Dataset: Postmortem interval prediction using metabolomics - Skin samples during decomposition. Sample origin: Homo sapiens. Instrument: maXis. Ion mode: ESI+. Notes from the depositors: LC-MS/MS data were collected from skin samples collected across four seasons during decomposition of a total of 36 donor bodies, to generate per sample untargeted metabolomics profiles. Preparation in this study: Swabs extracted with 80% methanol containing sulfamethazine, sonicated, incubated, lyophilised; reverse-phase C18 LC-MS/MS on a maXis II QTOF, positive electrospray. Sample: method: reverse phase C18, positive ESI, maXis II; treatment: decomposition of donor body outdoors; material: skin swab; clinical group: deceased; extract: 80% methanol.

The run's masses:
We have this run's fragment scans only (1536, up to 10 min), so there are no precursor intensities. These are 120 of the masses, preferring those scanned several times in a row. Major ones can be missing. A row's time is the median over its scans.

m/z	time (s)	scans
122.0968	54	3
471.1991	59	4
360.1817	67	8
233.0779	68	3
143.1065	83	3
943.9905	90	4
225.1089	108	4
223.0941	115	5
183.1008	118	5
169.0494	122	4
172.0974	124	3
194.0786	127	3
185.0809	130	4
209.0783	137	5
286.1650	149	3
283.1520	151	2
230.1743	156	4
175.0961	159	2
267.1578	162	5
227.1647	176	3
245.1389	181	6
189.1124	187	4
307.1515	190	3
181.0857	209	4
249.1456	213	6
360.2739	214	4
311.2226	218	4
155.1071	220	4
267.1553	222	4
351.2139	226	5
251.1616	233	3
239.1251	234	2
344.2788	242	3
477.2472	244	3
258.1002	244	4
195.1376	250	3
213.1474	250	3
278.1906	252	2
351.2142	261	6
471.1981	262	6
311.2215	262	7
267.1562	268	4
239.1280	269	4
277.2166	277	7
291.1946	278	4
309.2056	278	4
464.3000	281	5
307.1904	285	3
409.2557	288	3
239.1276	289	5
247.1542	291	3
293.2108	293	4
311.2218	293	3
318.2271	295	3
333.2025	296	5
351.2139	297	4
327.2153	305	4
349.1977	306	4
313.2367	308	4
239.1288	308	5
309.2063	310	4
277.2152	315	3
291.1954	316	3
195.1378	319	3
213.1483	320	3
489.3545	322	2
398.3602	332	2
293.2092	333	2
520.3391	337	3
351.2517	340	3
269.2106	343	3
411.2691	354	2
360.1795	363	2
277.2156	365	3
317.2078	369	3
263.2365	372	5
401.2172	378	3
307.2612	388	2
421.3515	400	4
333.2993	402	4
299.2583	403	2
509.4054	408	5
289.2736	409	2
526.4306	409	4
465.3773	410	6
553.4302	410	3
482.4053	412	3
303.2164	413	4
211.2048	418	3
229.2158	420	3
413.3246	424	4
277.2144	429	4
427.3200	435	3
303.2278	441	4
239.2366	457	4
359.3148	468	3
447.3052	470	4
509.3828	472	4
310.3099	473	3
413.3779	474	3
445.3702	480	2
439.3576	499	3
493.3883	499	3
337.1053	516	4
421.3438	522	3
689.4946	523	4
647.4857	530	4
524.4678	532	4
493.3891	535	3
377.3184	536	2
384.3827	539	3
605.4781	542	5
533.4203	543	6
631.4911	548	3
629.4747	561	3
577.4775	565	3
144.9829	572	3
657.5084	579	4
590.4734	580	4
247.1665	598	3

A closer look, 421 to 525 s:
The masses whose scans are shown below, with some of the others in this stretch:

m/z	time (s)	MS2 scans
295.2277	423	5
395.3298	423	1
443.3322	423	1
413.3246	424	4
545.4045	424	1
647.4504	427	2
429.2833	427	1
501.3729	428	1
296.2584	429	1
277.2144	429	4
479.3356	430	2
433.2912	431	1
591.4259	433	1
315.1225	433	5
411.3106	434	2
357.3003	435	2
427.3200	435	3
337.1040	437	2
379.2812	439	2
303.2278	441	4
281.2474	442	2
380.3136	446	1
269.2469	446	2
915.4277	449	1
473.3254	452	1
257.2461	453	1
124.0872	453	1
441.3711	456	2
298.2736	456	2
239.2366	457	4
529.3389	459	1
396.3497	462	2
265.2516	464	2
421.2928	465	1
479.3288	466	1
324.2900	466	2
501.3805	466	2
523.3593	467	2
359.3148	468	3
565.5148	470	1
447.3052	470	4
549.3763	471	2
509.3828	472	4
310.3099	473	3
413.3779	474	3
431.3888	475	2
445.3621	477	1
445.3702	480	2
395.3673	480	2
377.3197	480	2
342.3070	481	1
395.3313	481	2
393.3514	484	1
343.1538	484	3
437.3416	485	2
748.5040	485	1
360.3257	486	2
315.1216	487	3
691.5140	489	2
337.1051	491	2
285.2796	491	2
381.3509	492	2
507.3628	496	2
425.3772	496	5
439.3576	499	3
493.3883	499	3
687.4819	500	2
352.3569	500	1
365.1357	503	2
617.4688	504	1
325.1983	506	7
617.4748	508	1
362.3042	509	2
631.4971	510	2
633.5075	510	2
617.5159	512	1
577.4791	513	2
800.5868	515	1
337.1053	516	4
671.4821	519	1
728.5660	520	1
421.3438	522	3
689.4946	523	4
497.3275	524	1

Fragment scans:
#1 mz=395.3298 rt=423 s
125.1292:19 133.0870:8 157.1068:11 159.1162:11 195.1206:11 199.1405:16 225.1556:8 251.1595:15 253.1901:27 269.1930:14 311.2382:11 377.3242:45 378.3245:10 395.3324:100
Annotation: Tentative composition C28H43O+.

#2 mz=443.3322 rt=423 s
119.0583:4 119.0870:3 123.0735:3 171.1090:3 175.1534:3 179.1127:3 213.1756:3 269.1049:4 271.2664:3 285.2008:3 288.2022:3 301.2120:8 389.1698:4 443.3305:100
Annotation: Tentative composition C23H48NaO6+. Another ion of the same compound would help confirm this.

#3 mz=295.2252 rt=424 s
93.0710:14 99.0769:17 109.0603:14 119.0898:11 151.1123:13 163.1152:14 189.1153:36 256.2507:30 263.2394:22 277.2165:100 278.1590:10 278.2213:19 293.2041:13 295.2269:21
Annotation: Precursor loses H2O to 277.2165. Ion formula C18H31O3+; adduct and structure open.

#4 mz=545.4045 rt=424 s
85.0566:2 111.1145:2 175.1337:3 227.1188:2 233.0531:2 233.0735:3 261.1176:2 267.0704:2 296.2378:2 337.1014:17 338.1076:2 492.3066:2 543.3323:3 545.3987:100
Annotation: Tentative composition C28H58NaO8+. Another ion of the same compound would help confirm this.

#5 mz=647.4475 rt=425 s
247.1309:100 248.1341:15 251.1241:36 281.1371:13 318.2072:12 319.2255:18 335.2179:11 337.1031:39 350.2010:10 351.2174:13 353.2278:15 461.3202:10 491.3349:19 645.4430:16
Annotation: Tentative composition C36H64NaO8+. This spectrum alone may not be enough to confirm it.

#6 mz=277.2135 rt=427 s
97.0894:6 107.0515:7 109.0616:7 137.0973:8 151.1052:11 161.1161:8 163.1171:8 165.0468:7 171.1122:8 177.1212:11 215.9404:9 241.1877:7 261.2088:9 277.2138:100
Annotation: Tentative composition C18H29O2+. A better scan would help confirm this.

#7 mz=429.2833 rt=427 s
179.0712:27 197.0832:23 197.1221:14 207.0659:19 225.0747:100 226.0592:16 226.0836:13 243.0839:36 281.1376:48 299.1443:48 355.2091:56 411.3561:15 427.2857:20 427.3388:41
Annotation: C23H41O7+; most likely C23H40O7 as [M+H]+. No structure assigned. A better scan would help confirm this.

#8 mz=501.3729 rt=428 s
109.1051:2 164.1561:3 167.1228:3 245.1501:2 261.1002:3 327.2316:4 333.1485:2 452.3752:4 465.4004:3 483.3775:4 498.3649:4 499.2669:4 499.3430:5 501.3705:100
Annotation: Tentative composition C26H54NaO7+. Another ion of the same compound would help confirm this.

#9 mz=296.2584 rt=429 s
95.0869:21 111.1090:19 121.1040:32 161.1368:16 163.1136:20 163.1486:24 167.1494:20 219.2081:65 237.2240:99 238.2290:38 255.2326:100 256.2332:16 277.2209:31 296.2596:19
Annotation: Tentative composition C18H34NO2+.

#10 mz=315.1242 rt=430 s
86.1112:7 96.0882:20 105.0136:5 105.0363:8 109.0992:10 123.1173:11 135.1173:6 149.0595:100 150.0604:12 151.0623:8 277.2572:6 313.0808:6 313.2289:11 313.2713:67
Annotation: Tentative composition C18H19O5+. A better scan would help confirm this.

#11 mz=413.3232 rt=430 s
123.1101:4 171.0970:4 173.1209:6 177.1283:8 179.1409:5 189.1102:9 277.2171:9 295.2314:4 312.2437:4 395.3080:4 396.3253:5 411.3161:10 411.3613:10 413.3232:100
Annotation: Tentative composition C24H45O5+. A better scan would help confirm this.

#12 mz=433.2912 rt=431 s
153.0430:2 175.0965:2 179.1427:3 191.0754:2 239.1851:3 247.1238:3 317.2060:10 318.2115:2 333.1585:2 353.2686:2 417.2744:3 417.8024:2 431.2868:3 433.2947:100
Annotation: Tentative composition C24H42NaO5+. Another ion of the same compound would help confirm this.

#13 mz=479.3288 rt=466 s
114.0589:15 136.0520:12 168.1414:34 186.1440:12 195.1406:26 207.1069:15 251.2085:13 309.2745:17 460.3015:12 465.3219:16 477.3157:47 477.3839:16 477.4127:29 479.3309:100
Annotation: No confident match or formula.

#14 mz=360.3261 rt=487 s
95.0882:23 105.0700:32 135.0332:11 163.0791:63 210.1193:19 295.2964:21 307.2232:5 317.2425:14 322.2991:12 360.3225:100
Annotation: Ion formula C24H42NO+; adduct and structure open. A better scan would help confirm this.

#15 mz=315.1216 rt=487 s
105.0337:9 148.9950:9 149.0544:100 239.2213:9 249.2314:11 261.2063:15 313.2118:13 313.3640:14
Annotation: [M+H]+ of C18H18O5; best candidate, uncertain: Diethylene glycol dibenzoate, O=C(OCCOCCOC(=O)c1ccccc1)c1ccccc1. Much of the strong signal is not assigned to this ion.

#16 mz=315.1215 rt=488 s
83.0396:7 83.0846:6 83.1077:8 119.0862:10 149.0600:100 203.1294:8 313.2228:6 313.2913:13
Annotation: Likely Diethylene glycol dibenzoate, O=C(OCCOCCOC(=O)c1ccccc1)c1ccccc1 (C18H18O5, [M+H]+). A better scan would help confirm this.
Structure candidates for C18H18O5 [M+H]+, most likely first: Diethylene glycol dibenzoate, O=C(OCCOCCOC(=O)c1ccccc1)c1ccccc1, p=71%; not listed, p=29%

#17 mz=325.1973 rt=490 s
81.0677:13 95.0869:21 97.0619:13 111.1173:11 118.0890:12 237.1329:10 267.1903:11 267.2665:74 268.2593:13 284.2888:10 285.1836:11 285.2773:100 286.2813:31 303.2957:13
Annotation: Tentative composition C18H29O5+. This spectrum alone may not be enough to confirm it.

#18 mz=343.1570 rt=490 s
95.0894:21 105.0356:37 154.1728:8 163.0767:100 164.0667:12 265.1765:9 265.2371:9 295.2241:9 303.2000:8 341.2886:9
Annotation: [M+H]+ of C20H22O5; best candidate, uncertain: Di(propylene glycol) dibenzoate, CC(COCC(C)OC(=O)c1ccccc1)OC(=O)c1ccccc1. A better scan would help confirm this.
Structure candidates for C20H22O5 [M+H]+, most likely first: Di(propylene glycol) dibenzoate, CC(COCC(C)OC(=O)c1ccccc1)OC(=O)c1ccccc1, p=50%; 2-(2-benzoyloxypropoxy)propyl benzoate, CC(COC(=O)c1ccccc1)OCC(C)OC(=O)c1ccccc1, p=9%; 3-(3-benzoyloxypropoxy)propyl benzoate, O=C(OCCCOCCCOC(=O)c1ccccc1)c1ccccc1, p=8%; 2-(1-benzoyloxypropan-2-yloxy)propyl benzoate, CC(COC(=O)c1ccccc1)OC(C)COC(=O)c1ccccc1, p=7%; not listed, p=26%

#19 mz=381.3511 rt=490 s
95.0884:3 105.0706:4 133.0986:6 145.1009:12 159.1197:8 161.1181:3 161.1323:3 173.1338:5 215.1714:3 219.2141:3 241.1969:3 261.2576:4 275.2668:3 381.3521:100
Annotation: Tentative composition C28H45+.

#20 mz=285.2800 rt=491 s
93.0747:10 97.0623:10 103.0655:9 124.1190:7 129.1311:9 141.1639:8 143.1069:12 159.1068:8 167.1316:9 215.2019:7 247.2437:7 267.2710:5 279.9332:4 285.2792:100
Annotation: Precursor loses H2O to 267.2710. Ion formula C18H37O2+; adduct and structure open. A better scan would help confirm this.

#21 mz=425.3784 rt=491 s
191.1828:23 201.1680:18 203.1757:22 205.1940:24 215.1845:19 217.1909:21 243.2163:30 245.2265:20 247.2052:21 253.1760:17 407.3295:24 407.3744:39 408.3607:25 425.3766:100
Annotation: Ion formula C30H49O+; adduct and structure open. A better scan would help confirm this. Much of the strong signal is not assigned to this ion.

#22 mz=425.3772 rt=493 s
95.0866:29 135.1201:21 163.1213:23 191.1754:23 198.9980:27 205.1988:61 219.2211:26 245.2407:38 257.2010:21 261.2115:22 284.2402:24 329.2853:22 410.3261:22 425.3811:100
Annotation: Ion formula C30H49O+; adduct and structure open. A better scan would help confirm this. Much of the strong signal is not assigned to this ion.

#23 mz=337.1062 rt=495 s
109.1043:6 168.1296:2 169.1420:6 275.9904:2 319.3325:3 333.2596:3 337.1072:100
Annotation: Ion formula C18H18NaO5+; adduct and structure open. Another ion of the same compound would help confirm this.

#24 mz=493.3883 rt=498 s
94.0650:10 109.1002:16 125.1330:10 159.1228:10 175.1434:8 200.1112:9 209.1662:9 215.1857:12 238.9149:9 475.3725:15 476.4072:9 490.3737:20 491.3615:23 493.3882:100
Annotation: Fragments with one fitting formula: 125.1330 C9H17+.

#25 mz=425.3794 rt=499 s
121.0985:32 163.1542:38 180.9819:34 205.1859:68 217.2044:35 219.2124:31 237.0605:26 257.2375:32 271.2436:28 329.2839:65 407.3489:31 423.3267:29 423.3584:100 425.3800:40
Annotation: Ion formula C30H49O+; adduct and structure open. A better scan would help confirm this. Much of the strong signal is not assigned to this ion.

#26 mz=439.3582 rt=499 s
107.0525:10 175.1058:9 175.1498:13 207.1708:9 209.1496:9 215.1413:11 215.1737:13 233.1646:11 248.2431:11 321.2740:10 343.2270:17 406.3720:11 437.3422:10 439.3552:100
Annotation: Tentative composition C30H47O2+. A better scan would help confirm this.

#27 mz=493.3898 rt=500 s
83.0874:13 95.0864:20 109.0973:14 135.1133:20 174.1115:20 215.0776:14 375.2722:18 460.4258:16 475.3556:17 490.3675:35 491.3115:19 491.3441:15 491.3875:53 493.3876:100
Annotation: Fragments with one fitting formula: 95.0864 C7H11+.

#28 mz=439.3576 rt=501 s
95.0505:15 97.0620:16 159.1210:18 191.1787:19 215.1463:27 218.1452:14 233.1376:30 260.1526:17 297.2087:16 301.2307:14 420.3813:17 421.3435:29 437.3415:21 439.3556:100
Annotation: Tentative composition C30H47O2+. A better scan would help confirm this.

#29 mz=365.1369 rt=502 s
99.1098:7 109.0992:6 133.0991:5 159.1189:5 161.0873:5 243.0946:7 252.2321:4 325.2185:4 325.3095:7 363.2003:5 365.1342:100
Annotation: Tentative composition C20H22NaO5+. Another ion of the same compound would help confirm this.

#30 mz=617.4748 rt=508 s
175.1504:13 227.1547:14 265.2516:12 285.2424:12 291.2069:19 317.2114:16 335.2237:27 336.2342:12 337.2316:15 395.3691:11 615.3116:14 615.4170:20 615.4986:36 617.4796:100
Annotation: Tentative composition C38H65O6+. A better scan would help confirm this.

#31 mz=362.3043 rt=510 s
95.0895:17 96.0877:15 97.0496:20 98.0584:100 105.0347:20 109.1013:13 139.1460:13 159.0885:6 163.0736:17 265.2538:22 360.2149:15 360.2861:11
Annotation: Tentative composition C23H40NO2+.

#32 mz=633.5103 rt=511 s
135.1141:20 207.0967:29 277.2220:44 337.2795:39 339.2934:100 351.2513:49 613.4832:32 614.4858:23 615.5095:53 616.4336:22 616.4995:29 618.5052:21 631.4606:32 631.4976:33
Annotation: Tentative composition C39H69O6+. A better scan would help confirm this. Much of the strong signal is not assigned to this ion.

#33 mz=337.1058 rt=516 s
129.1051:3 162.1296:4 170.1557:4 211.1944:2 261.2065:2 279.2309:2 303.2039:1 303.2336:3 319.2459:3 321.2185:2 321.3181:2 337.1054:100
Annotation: Ion formula C18H18NaO5+; adduct and structure open. Another ion of the same compound would help confirm this.

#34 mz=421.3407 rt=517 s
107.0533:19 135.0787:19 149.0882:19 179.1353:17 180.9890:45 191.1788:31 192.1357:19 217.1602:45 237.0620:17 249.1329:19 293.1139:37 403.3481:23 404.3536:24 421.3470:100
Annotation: Tentative composition C30H45O+. A better scan would help confirm this. Much of the strong signal is not assigned to this ion.

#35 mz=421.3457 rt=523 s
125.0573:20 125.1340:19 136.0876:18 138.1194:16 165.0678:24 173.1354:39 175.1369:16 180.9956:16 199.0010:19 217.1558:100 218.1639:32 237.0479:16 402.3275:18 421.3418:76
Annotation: Tentative composition C30H45O+. A better scan would help confirm this. Much of the strong signal is not assigned to this ion.

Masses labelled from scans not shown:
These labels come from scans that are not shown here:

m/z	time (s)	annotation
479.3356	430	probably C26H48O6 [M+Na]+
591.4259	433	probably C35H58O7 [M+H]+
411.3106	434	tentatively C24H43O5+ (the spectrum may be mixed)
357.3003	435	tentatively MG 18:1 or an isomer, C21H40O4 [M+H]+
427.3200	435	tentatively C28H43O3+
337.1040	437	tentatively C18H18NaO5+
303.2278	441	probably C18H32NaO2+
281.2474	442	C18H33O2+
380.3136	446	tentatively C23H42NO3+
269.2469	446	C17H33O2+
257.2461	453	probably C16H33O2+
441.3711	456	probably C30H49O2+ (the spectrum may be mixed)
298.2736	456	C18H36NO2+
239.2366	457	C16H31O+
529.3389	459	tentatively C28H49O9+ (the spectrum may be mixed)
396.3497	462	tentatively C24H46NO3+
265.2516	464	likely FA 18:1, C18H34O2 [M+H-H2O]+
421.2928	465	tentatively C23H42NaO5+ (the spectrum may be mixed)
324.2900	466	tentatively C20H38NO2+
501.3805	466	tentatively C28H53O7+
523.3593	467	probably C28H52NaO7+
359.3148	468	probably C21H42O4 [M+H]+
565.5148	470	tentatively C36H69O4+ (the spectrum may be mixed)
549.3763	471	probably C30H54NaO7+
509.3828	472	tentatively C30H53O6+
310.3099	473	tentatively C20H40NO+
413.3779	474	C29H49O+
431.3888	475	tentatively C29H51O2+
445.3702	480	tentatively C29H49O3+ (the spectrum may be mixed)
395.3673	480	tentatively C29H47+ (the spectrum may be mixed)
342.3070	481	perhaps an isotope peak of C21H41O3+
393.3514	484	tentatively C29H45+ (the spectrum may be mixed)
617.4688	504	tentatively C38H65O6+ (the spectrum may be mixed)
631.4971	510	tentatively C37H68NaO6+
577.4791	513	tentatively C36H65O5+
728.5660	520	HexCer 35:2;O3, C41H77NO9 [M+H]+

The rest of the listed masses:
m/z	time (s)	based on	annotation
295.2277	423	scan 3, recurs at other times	probably C18H31O3+ (perhaps background, or a peak's tail)
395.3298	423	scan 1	tentatively C28H43O+
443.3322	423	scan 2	tentatively C23H48NaO6+
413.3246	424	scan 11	tentatively C24H45O5+
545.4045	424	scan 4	tentatively C28H58NaO8+
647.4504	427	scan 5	tentatively C36H64NaO8+
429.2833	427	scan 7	probably C23H40O7 [M+H]+
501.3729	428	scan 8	tentatively C26H54NaO7+
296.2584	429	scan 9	tentatively C18H34NO2+
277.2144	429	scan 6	tentatively C18H29O2+
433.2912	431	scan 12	tentatively C24H42NaO5+
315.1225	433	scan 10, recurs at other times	tentatively C18H19O5+ (perhaps background, or a peak's tail)
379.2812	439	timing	probably [M+Na]+ of the molecule that gives 357.3003 (tentatively MG 18:1 or an isomer)
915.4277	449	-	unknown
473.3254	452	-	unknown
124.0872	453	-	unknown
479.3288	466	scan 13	unknown
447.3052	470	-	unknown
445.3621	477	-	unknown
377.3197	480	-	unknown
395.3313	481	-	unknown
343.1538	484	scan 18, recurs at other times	tentatively Di(propylene glycol) dibenzoate, C20H22O5 [M+H]+, usually a lab contaminant (perhaps background, or a peak's tail)
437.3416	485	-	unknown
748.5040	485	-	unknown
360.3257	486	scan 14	probably C24H42NO+
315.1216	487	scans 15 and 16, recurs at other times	likely Diethylene glycol dibenzoate, C18H18O5 [M+H]+, usually a lab contaminant (perhaps background, or a peak's tail)
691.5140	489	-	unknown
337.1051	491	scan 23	probably C18H18NaO5+
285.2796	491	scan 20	probably C18H37O2+
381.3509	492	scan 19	tentatively C28H45+
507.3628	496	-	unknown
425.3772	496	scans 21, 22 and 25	probably C30H49O+ (the spectrum may be mixed)
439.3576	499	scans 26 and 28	tentatively C30H47O2+
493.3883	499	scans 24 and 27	unknown
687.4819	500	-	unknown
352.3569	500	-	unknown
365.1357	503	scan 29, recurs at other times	tentatively C20H22NaO5+ (perhaps background, or a peak's tail)
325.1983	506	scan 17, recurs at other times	tentatively C18H29O5+ (perhaps background, or a peak's tail)
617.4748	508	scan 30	tentatively C38H65O6+
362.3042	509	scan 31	tentatively C23H40NO2+
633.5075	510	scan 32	tentatively C39H69O6+ (the spectrum may be mixed)
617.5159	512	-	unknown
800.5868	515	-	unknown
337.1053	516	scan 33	probably C18H18NaO5+
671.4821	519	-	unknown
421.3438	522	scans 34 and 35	tentatively C30H45O+ (the spectrum may be mixed)
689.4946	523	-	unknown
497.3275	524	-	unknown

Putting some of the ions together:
- At 435 s, 2 masses probably come from one molecule, tentatively MG 18:1 or an isomer (C21H40O4): 357.3003 [M+H]+ and 379.2812 [M+Na]+.